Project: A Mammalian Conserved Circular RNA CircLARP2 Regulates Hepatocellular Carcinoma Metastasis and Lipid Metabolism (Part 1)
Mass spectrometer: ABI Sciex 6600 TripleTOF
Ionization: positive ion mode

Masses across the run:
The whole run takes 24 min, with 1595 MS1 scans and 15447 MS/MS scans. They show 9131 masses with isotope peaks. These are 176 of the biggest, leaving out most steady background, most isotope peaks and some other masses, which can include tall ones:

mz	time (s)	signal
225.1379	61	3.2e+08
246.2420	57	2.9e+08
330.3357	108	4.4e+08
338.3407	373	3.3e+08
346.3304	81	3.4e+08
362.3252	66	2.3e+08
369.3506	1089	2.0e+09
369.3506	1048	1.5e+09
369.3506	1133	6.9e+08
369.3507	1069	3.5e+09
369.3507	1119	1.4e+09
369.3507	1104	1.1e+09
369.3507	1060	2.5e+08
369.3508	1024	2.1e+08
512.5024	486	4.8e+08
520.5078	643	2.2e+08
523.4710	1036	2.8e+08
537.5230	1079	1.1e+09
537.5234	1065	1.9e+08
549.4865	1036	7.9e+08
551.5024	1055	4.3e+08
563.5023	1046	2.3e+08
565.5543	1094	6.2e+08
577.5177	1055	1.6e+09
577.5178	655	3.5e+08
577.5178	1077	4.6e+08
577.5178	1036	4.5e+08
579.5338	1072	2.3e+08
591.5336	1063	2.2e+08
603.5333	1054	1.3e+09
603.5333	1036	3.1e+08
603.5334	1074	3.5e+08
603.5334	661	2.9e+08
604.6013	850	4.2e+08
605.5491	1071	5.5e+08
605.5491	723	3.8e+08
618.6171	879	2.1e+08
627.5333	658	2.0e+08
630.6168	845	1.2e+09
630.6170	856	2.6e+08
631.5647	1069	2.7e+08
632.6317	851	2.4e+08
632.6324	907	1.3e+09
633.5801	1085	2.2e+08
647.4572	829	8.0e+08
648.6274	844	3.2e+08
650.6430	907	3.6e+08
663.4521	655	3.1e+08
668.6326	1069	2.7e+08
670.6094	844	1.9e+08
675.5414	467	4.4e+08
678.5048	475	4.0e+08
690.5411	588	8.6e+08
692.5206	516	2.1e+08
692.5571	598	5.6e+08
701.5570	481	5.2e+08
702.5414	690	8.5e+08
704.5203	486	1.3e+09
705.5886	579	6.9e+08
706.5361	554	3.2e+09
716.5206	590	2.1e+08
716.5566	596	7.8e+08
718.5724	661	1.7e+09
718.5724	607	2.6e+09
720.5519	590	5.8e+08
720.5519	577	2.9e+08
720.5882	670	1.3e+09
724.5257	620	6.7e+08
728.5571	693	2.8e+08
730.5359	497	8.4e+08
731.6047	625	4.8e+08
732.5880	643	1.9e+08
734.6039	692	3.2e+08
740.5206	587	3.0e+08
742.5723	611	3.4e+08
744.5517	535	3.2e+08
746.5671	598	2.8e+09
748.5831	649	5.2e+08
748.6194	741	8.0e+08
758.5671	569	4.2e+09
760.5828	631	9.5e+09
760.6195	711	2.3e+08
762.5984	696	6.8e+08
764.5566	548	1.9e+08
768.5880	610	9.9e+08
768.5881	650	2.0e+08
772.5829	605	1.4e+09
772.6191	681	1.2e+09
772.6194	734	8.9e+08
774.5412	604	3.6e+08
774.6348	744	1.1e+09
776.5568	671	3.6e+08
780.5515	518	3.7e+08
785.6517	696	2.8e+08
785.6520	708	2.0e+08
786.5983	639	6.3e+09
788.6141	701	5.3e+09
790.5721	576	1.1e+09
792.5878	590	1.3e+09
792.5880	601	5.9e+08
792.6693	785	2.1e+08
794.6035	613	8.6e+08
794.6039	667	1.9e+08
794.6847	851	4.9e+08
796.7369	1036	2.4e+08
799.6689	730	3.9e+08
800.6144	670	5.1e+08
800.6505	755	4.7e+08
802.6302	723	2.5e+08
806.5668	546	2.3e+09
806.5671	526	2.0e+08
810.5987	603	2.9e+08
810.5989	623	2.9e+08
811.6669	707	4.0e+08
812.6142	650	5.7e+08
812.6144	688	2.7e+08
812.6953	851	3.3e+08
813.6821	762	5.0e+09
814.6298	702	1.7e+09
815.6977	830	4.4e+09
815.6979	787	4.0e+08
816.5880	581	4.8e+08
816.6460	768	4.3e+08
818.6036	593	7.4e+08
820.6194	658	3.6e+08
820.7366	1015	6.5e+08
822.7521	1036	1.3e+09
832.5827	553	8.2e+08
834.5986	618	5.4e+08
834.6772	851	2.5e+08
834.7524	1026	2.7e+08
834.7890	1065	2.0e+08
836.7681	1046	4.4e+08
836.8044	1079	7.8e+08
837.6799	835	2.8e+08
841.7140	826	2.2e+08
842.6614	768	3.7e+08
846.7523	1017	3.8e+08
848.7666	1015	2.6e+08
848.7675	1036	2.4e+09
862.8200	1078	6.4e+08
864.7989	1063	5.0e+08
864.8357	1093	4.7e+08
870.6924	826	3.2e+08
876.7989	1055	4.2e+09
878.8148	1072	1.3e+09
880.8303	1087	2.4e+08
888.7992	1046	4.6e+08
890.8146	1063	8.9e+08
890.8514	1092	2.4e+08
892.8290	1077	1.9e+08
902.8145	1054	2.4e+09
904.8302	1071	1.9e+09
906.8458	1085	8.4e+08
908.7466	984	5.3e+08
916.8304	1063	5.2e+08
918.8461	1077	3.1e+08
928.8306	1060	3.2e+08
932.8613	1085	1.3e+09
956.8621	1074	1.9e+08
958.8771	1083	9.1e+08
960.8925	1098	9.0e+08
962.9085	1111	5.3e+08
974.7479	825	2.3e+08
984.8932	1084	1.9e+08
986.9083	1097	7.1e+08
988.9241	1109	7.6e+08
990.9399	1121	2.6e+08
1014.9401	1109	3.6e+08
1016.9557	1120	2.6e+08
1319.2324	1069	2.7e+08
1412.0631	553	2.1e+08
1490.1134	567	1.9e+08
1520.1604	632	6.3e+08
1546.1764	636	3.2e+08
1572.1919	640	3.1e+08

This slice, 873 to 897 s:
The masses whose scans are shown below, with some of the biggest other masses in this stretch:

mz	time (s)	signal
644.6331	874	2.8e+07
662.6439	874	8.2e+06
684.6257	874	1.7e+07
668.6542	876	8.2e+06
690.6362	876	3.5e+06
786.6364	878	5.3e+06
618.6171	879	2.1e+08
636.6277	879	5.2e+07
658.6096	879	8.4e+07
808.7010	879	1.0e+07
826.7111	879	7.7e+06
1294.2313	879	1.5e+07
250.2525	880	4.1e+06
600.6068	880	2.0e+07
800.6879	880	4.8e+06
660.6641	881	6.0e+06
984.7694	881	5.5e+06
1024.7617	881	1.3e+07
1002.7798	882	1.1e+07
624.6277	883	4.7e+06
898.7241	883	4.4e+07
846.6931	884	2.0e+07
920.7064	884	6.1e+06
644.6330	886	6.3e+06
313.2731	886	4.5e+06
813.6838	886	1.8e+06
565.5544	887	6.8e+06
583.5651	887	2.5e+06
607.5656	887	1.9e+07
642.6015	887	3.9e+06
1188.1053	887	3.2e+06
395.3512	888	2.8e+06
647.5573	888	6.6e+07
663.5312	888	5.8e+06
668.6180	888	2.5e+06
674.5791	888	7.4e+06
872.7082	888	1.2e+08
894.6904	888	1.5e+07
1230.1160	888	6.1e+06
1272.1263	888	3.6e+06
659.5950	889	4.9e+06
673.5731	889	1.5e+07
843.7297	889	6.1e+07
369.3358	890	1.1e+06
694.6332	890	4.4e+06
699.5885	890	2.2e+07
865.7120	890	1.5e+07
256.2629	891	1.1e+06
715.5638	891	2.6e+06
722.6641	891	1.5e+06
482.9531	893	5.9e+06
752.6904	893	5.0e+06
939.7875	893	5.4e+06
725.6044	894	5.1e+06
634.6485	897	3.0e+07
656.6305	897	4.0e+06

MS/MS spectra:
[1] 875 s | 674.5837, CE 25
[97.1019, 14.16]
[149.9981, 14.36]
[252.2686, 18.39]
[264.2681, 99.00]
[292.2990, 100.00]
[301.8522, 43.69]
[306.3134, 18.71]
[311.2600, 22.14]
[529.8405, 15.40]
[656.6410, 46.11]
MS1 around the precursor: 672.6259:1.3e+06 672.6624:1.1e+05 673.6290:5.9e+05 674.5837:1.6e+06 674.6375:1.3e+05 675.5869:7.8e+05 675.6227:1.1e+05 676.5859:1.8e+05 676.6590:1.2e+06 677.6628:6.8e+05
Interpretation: The ion is C41H81KNO3+. Another ion of the same compound would help confirm this.

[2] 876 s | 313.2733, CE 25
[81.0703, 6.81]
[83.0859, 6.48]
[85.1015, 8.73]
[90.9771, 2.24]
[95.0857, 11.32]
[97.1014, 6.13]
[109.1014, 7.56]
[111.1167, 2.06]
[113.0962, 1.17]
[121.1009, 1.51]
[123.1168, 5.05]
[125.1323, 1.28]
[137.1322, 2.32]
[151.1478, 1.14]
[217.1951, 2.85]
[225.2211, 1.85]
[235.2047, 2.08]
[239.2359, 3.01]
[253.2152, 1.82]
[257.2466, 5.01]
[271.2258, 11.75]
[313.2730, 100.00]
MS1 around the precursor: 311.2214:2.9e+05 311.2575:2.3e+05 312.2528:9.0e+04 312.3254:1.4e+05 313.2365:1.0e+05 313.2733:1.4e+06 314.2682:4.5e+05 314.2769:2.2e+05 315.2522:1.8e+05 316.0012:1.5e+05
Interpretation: The ion is C19H37O3+. (p = 1.00).
Peaks: m/z 313.2730 C19H37O3+ precursor; m/z 225.2211 C15H29O+ loss of C4H8O2; m/z 217.1951 C16H25+; m/z 151.1478 C11H19+; m/z 137.1322 C10H17+; m/z 125.1323 C9H17+; m/z 123.1168 C9H15+; m/z 121.1009 C9H13+; m/z 113.0962 C7H13O+; m/z 111.1167 C8H15+; m/z 109.1014 C8H13+; m/z 97.1014 C7H13+; m/z 95.0857 C7H11+; m/z 85.1015 C6H13+; m/z 83.0859 C6H11+; m/z 81.0703 C6H9+

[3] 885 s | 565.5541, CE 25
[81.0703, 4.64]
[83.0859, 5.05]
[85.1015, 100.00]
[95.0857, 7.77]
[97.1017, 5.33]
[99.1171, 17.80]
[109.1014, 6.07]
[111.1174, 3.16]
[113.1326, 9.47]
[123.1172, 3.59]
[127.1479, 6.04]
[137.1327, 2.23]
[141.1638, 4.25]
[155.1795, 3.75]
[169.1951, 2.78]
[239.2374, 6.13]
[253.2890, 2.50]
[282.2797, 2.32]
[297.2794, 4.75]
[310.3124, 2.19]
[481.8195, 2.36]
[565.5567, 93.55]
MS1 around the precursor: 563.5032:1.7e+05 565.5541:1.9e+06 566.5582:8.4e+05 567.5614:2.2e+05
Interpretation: The ion is C37H73O3+. Another ion of the same compound would help confirm this. (p = 0.90).
Peaks: m/z 565.5567 C37H73O3+ precursor; m/z 297.2794 C19H37O2+; m/z 239.2374 C16H31O+; m/z 141.1638 C10H21+; m/z 127.1479 C9H19+; m/z 113.1326 C8H17+; m/z 109.1014 C8H13+; m/z 99.1171 C7H15+; m/z 97.1017 C7H13+; m/z 95.0857 C7H11+; m/z 85.1015 C6H13+; m/z 83.0859 C6H11+; m/z 81.0703 C6H9+

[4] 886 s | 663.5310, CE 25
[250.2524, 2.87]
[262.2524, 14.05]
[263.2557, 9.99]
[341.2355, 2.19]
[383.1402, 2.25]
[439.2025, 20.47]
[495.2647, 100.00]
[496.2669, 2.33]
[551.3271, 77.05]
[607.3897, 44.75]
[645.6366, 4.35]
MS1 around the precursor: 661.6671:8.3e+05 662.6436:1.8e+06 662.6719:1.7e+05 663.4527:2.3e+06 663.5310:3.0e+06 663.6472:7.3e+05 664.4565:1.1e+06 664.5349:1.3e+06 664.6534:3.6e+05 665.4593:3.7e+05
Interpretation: The ion is C39H76KO5+. Another ion of the same compound would help confirm this. Much of the strong signal is not assigned to this ion.

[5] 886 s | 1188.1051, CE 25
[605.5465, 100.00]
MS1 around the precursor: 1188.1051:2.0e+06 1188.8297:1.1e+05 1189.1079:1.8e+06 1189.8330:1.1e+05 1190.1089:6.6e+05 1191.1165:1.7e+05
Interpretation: The ion is C74H148NaO8+. Another ion of the same compound would help confirm this. Much of the strong signal is not assigned to this ion.

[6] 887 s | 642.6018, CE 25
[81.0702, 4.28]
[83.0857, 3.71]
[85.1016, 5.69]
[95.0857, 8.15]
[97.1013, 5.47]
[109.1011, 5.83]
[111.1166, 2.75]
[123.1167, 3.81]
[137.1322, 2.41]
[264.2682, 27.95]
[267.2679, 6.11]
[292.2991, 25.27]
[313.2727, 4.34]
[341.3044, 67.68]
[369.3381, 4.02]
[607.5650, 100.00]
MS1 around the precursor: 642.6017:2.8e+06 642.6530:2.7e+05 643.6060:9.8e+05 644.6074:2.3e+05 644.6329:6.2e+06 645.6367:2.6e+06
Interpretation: Elutes with scan 4, and the two masses fit one molecule, C39H76O5, as [M+K]+ there and [M+NH4]+ here. So this ion is probably C39H80NO5+.
Peaks: m/z 607.5650 C39H75O4+ loss of H2O + NH3; m/z 341.3044 C21H41O3+; m/z 292.2991 C20H38N+; m/z 267.2679 C18H35O+; m/z 264.2682 C18H34N+; m/z 109.1011 C8H13+; m/z 97.1013 C7H13+; m/z 95.0857 C7H11+; m/z 85.1016 C6H13+; m/z 81.0702 C6H9+

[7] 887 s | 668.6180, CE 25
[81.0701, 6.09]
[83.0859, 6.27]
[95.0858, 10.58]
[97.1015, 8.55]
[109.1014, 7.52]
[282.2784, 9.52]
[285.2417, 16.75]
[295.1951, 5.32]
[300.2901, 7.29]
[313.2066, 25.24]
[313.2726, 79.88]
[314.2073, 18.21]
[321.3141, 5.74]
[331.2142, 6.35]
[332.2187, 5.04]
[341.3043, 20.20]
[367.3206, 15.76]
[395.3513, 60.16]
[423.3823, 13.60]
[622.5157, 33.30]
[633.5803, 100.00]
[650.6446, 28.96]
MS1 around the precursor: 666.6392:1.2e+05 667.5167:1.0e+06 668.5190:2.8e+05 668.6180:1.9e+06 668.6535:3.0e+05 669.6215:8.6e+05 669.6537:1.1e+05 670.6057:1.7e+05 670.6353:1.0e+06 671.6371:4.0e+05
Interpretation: Level 3: DG 16:0_22:1 | C41H78O5 | [M+NH4]+.
Peaks: m/z 633.5803 C41H77O4+ loss of H2O + NH3; m/z 423.3823 C27H51O3+; m/z 395.3513 C25H47O3+; m/z 367.3206 C23H43O3+; m/z 341.3043 C21H41O3+; m/z 300.2901 C18H38NO2+; m/z 285.2417 C17H33O3+; m/z 282.2784 C18H36NO+; m/z 109.1014 C8H13+; m/z 97.1015 C7H13+; m/z 95.0858 C7H11+; m/z 83.0859 C6H11+; m/z 81.0701 C6H9+

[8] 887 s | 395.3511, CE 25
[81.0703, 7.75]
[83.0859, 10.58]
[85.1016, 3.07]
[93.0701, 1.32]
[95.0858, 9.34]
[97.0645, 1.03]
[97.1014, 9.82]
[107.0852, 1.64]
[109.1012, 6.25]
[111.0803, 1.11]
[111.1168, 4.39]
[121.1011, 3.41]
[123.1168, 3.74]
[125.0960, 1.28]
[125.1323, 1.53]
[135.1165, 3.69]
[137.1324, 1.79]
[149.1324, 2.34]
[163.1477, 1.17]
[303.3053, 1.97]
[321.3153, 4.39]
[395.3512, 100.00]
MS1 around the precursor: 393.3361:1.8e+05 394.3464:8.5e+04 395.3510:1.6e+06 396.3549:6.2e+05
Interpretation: Elutes with scan 7, whose fragments include this mass, so it may be a piece formed before the scan. Going by this scan only: The ion is C25H47O3+. (p = 1.00).
Peaks: m/z 395.3512 C25H47O3+ precursor; m/z 321.3153 C22H41O+ loss of C3H6O2; m/z 303.3053 C22H39+ loss of C3H8O3; m/z 163.1477 C12H19+; m/z 149.1324 C11H17+; m/z 137.1324 C10H17+; m/z 135.1165 C10H15+; m/z 125.1323 C9H17+; m/z 125.0960 C8H13O+; m/z 123.1168 C9H15+; m/z 121.1011 C9H13+; m/z 111.1168 C8H15+; m/z 111.0803 C7H11O+; m/z 109.1012 C8H13+; m/z 107.0852 C8H11+; m/z 97.1014 C7H13+; m/z 97.0645 C6H9O+; m/z 95.0858 C7H11+; m/z 93.0701 C7H9+; m/z 85.1016 C6H13+; m/z 83.0859 C6H11+; m/z 81.0703 C6H9+

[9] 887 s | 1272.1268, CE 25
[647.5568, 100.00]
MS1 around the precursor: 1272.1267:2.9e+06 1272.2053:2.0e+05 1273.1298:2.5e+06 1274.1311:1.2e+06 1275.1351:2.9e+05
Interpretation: Elutes with scan 4, and the two masses fit one molecule, C39H76O5, as [M+K]+ there and [2M+Na]+ here. That would make the ion C78H152NaO10+.

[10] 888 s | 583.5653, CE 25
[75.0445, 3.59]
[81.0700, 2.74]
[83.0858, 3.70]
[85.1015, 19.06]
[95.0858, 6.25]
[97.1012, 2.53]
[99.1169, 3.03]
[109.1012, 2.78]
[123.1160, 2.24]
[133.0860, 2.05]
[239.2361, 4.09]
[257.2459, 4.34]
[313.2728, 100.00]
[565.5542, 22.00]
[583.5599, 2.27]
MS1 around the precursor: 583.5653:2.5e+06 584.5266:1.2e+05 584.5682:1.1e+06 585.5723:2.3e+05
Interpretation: The ion is C37H75O4+.

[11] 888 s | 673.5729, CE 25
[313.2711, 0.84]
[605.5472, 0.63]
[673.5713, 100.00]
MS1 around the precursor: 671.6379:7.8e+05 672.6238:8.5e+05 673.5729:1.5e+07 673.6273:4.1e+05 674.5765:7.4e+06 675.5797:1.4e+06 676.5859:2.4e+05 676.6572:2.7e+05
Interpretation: Comes out with scan 7, and together they fit one molecule, C41H78O5, as [M+NH4]+ there and [M+Na]+ here. So this ion is probably C41H78NaO5+.

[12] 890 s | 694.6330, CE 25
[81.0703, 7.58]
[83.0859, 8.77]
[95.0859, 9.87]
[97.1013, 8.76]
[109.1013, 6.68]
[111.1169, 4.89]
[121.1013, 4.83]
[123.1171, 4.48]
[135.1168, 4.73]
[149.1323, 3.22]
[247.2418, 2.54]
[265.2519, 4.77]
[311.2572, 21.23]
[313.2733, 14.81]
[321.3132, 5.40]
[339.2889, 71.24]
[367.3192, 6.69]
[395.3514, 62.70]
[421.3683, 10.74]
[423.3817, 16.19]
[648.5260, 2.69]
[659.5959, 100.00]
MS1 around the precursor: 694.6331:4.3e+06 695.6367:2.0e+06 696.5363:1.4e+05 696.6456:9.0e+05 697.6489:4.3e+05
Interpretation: diacylglycerol; DG 18:1_22:1; C43H80O5; [M+NH4]+. Chain lengths come from the fragments; sn-positions and double-bond positions are open.
Peaks: m/z 659.5959 C43H79O4+ loss of H2O + NH3; m/z 421.3683 C27H49O3+; m/z 395.3514 C25H47O3+; m/z 339.2889 C21H39O3+; m/z 313.2733 C19H37O3+; m/z 265.2519 C18H33O+; m/z 135.1168 C10H15+; m/z 123.1171 C9H15+; m/z 121.1013 C9H13+; m/z 111.1169 C8H15+; m/z 109.1013 C8H13+; m/z 97.1013 C7H13+; m/z 95.0859 C7H11+; m/z 83.0859 C6H11+; m/z 81.0703 C6H9+

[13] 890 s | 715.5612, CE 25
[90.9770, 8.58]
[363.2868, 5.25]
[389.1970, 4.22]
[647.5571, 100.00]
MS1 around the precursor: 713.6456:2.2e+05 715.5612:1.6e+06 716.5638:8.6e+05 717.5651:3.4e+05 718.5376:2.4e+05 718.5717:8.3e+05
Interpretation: Appears at about the same time as scan 12, and together they fit one molecule, C43H80O5, as [M+NH4]+ there and [M+K]+ here. The ion is then C43H80KO5+.

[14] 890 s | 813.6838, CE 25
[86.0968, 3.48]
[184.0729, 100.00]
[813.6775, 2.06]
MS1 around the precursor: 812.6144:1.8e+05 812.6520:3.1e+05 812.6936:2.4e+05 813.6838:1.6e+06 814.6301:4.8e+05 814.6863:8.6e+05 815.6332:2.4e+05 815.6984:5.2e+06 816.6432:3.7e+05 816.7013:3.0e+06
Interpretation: SM 42:2;O2, C47H93N2O6P, [M+H]+; sphingomyelin by its class-specific fragments.
Peaks: m/z 813.6775 C47H94N2O6P+ precursor; m/z 184.0729 C5H15NO4P+

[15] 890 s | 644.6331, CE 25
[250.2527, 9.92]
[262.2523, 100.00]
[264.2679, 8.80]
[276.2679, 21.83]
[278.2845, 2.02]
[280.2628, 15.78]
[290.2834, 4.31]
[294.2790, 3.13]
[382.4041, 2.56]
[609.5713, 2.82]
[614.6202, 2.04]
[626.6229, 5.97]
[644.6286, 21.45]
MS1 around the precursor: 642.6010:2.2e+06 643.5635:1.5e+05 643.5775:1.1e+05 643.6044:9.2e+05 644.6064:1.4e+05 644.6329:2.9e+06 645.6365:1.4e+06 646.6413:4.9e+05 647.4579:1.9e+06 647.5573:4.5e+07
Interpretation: A weak lead: Cer 43:2;O2, C43H83NO3, [M+H-H2O]+. (p = 0.70).
Peaks: m/z 644.6286 C43H82NO2+ precursor; m/z 626.6229 C43H80NO+ loss of H2O; m/z 290.2834 C20H36N+; m/z 280.2628 C18H34NO+; m/z 276.2679 C19H34N+; m/z 264.2679 C18H34N+; m/z 262.2523 C18H32N+; m/z 250.2527 C17H32N+

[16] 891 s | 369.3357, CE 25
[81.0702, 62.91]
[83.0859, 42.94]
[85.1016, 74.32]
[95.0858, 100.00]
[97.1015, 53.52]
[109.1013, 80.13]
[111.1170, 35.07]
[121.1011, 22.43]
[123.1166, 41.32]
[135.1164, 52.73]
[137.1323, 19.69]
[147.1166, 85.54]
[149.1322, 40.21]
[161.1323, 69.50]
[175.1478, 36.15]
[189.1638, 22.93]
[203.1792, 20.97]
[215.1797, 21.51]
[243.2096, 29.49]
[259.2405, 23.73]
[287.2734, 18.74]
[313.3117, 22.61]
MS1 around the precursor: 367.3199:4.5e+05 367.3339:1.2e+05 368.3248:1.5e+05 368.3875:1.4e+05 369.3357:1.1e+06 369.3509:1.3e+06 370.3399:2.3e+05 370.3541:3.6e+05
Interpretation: Ranked ion formulas (unconfirmed): C23H45O3+ 0.93. Under C23H45O3+: peaks explained: 287.2734 C21H35+, 189.1638 C14H21+, 175.1478 C13H19+, 161.1323 C12H17+, 149.1322 C11H17+, 147.1166 C11H15+, 137.1323 C10H17+, 135.1164 C10H15+, 123.1166 C9H15+, 121.1011 C9H13+, 111.1170 C8H15+, 109.1013 C8H13+, 97.1015 C7H13+, 95.0858 C7H11+, 85.1016 C6H13+, 83.0859 C6H11+, 81.0702 C6H9+. The spectrum may be mixed.

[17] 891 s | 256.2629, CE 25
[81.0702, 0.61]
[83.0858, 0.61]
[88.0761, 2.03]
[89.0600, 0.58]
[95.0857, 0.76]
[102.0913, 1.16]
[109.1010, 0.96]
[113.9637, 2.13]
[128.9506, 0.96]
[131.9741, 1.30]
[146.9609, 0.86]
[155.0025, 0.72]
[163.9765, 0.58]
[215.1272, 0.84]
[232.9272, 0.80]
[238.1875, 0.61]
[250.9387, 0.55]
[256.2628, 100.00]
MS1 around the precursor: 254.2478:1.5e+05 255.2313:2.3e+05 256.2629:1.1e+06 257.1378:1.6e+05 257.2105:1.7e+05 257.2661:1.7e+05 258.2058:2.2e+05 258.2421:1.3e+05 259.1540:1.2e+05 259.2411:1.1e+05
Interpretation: The ion is C16H34NO+. This scan alone may not settle the call.

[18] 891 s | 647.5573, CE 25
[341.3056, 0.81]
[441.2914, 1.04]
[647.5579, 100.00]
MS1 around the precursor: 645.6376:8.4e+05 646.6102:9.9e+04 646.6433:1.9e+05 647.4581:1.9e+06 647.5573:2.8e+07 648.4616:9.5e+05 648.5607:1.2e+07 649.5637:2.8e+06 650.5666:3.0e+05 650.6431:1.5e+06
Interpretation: Comes out with scan 4, and the two masses fit one molecule, C39H76O5, as [M+K]+ there and [M+Na]+ here. The ion is then C39H76NaO5+.

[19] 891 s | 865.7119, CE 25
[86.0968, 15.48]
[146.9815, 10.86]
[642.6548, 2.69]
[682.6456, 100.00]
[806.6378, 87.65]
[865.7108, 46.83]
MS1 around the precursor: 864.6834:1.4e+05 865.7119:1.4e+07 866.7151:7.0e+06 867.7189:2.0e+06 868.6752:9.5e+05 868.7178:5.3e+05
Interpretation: A weak lead: SM 44:1;O2, C49H99N2O6P, [M+Na]+. (p = 0.60).
Peaks: m/z 865.7108 C49H99N2NaO6P+ precursor; m/z 806.6378 C46H90NNaO6P+ loss of C3H9N; m/z 682.6456 C44H85NNaO2+; m/z 146.9815 C2H5NaO4P+; m/z 86.0968 C5H12N+

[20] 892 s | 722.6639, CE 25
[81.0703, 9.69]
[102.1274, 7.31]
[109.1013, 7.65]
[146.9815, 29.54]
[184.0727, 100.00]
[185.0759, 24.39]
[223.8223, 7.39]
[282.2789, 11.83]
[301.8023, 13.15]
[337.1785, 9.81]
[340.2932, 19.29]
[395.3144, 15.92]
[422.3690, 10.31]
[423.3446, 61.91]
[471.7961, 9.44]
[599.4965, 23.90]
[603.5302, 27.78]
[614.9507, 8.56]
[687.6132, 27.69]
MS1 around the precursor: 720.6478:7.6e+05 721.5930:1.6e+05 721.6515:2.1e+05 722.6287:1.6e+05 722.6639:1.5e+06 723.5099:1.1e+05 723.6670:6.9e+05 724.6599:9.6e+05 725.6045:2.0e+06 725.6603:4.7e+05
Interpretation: Fragments with one fitting formula: 109.1013 C8H13+, 102.1274 C6H16N+, 81.0703 C6H9+.

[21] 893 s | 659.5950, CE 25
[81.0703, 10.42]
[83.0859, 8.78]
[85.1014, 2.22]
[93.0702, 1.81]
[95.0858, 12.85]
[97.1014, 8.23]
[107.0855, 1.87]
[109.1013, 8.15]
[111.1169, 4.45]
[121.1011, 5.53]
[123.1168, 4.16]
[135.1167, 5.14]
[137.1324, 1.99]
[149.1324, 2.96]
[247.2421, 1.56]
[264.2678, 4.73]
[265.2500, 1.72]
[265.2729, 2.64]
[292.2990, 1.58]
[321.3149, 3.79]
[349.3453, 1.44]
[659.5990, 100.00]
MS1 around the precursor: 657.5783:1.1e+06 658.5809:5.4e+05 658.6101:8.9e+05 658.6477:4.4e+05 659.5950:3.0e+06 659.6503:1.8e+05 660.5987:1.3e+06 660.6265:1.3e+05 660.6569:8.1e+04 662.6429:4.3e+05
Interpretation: Ion formula probably C43H79O4+.
Peaks: m/z 659.5990 C43H79O4+ precursor; m/z 321.3149 C22H41O+; m/z 247.2421 C18H31+; m/z 149.1324 C11H17+; m/z 137.1324 C10H17+; m/z 135.1167 C10H15+; m/z 123.1168 C9H15+; m/z 121.1011 C9H13+; m/z 111.1169 C8H15+; m/z 109.1013 C8H13+; m/z 107.0855 C8H11+; m/z 97.1014 C7H13+; m/z 95.0858 C7H11+; m/z 93.0702 C7H9+; m/z 85.1014 C6H13+; m/z 83.0859 C6H11+; m/z 81.0703 C6H9+

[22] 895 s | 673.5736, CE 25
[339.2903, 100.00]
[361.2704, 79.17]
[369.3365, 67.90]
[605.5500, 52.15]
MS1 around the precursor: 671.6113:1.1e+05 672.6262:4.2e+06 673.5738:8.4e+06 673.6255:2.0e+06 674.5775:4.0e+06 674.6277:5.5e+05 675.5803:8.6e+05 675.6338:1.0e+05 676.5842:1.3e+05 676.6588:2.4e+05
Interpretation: Comes out with scan 7, and together they fit one molecule, C41H78O5, as [M+NH4]+ there and [M+Na]+ here. So this ion is probably C41H78NaO5+.
Peaks: m/z 369.3365 C23H45O3+; m/z 361.2704 C21H38NaO3+; m/z 339.2903 C21H39O3+

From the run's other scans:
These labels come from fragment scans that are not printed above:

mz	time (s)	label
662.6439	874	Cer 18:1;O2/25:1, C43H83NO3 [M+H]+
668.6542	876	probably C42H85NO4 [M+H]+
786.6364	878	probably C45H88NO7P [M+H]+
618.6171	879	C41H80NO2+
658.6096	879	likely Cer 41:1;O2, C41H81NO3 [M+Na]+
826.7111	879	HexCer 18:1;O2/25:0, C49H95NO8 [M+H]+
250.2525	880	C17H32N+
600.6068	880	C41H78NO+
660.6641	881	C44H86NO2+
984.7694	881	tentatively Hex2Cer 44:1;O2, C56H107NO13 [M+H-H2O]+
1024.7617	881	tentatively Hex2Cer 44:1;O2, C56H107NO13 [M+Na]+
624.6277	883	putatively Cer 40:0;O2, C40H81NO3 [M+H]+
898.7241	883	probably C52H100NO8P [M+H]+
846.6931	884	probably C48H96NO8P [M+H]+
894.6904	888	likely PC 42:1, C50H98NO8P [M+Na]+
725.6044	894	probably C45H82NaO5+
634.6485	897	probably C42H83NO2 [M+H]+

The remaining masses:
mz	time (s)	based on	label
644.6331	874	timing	probably [M+H-H2O]+ of the molecule that gives 662.6439 (Cer 18:1;O2/25:1)
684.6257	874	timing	probably [M+Na]+ of the molecule that gives 662.6439 (Cer 18:1;O2/25:1)
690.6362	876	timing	probably [M+Na]+ of the molecule that gives 668.6542 (C42H85NO4)
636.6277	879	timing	probably [M+H]+ of the molecule that gives 658.6096 (likely Cer 41:1;O2)
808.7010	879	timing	probably [M+H-H2O]+ of the molecule that gives 826.7111 (HexCer 18:1;O2/25:0)
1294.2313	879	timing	probably [2M+Na]+ of the molecule that gives 658.6096 (likely Cer 41:1;O2)
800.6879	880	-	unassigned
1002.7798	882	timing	probably [M+H]+ of the molecule that gives 1024.7617 (tentatively Hex2Cer 44:1;O2)
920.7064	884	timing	probably [M+Na]+ of the molecule that gives 898.7241 (C52H100NO8P)
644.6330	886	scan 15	tentatively Cer 43:2;O2, C43H83NO3 [M+H-H2O]+
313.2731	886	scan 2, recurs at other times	C19H37O3+ (perhaps background, or a peak's tail)
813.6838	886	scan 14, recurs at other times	SM 42:2;O2, C47H93N2O6P [M+H]+ (perhaps background, or a peak's tail)
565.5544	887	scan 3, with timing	probably [M+H-H2O]+ of the molecule that gives 583.5651 (C37H74O4)
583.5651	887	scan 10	probably C37H75O4+, which with 565.5544 and 1188.1053 fits [M+H]+ of C37H74O4
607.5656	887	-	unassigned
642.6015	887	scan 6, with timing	probably [M+NH4]+ of the molecule that gives 647.5573 (C39H76O5)
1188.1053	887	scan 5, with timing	probably [2M+Na]+ of the molecule that gives 583.5651 (C37H74O4)
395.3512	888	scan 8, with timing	C25H47O3+, probably an in-source fragment of the molecule that gives 694.6332 (DG 18:1_22:1)
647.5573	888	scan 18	probably C39H76NaO5+, which with 642.6015, 663.5312 and 1272.1263 fits [M+Na]+ of C39H76O5
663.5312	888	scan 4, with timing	probably [M+K]+ of the molecule that gives 647.5573 (C39H76O5)
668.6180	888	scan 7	DG 16:0_22:1, C41H78O5 [M+NH4]+
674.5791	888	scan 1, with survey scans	probably an isotope peak of 673.5731, and not the ion that its scan alone suggests
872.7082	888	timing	probably [M+H]+ of the molecule that gives 894.6904 (likely PC 42:1)
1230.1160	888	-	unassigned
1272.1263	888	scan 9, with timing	probably [2M+Na]+ of the molecule that gives 647.5573 (C39H76O5)
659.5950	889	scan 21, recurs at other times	tentatively C43H79O4+ (perhaps background, or a peak's tail)
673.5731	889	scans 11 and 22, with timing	probably [M+Na]+ of the molecule that gives 668.6180 (DG 16:0_22:1)
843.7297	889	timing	probably [M+H]+ of the molecule that gives 865.7120 (tentatively SM 44:1;O2)
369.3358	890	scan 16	unassigned
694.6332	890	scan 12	DG 18:1_22:1, C43H80O5 [M+NH4]+
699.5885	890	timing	probably [M+Na]+ of the molecule that gives 694.6332 (DG 18:1_22:1)
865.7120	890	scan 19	tentatively SM 44:1;O2, C49H99N2O6P [M+Na]+
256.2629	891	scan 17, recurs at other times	probably C16H34NO+ (perhaps background, or a peak's tail)
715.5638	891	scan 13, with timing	probably [M+K]+ of the molecule that gives 694.6332 (DG 18:1_22:1)
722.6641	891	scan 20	unassigned
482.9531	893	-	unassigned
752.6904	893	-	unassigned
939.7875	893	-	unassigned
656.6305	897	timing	probably [M+Na]+ of the molecule that gives 634.6485 (C42H83NO2)

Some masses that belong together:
- At 874 s, 3 masses probably come from one molecule, Cer 18:1;O2/25:1 (C43H83NO3): 662.6439 [M+H]+, 684.6257 [M+Na]+ and 644.6331 [M+H-H2O]+.
- At 876 s, 2 masses probably come from one molecule, C42H85NO4: 668.6542 [M+H]+ and 690.6362 [M+Na]+.
- At 879 s, 3 masses probably come from one molecule, likely Cer 41:1;O2 (C41H81NO3): 658.6096 [M+Na]+, 636.6277 [M+H]+ and 1294.2313 [2M+Na]+.
- At 879 s, 2 masses probably come from one molecule, HexCer 18:1;O2/25:0 (C49H95NO8): 826.7111 [M+H]+ and 808.7010 [M+H-H2O]+.
- At 881 s, 2 masses probably come from one molecule, tentatively Hex2Cer 44:1;O2 (C56H107NO13): 1024.7617 [M+Na]+ and 1002.7798 [M+H]+.
- At 883 s, 2 masses probably come from one molecule, C52H100NO8P: 898.7241 [M+H]+ and 920.7064 [M+Na]+.
- At 887 s, 3 masses probably come from one molecule, C37H74O4: 583.5651 [M+H]+, 565.5544 [M+H-H2O]+ and 1188.1053 [2M+Na]+.
- At 888 s, 2 masses probably come from one molecule, DG 16:0_22:1 (C41H78O5): 668.6180 [M+NH4]+ and 673.5731 [M+Na]+.
- At 888 s, 2 masses probably come from one molecule, likely PC 42:1 (C50H98NO8P): 894.6904 [M+Na]+ and 872.7082 [M+H]+.
- At 888 s, 4 masses probably come from one molecule, C39H76O5: 647.5573 [M+Na]+, 642.6015 [M+NH4]+, 663.5312 [M+K]+ and 1272.1263 [2M+Na]+.
- At 890 s, 4 masses probably come from one molecule, DG 18:1_22:1 (C43H80O5): 694.6332 [M+NH4]+, 699.5885 [M+Na]+, 715.5638 [M+K]+ and 395.3512 fragment.
- At 890 s, 2 masses probably come from one molecule, tentatively SM 44:1;O2 (C49H99N2O6P): 865.7120 [M+Na]+ and 843.7297 [M+H]+.
- At 897 s, 2 masses probably come from one molecule, C42H83NO2: 634.6485 [M+H]+ and 656.6305 [M+Na]+.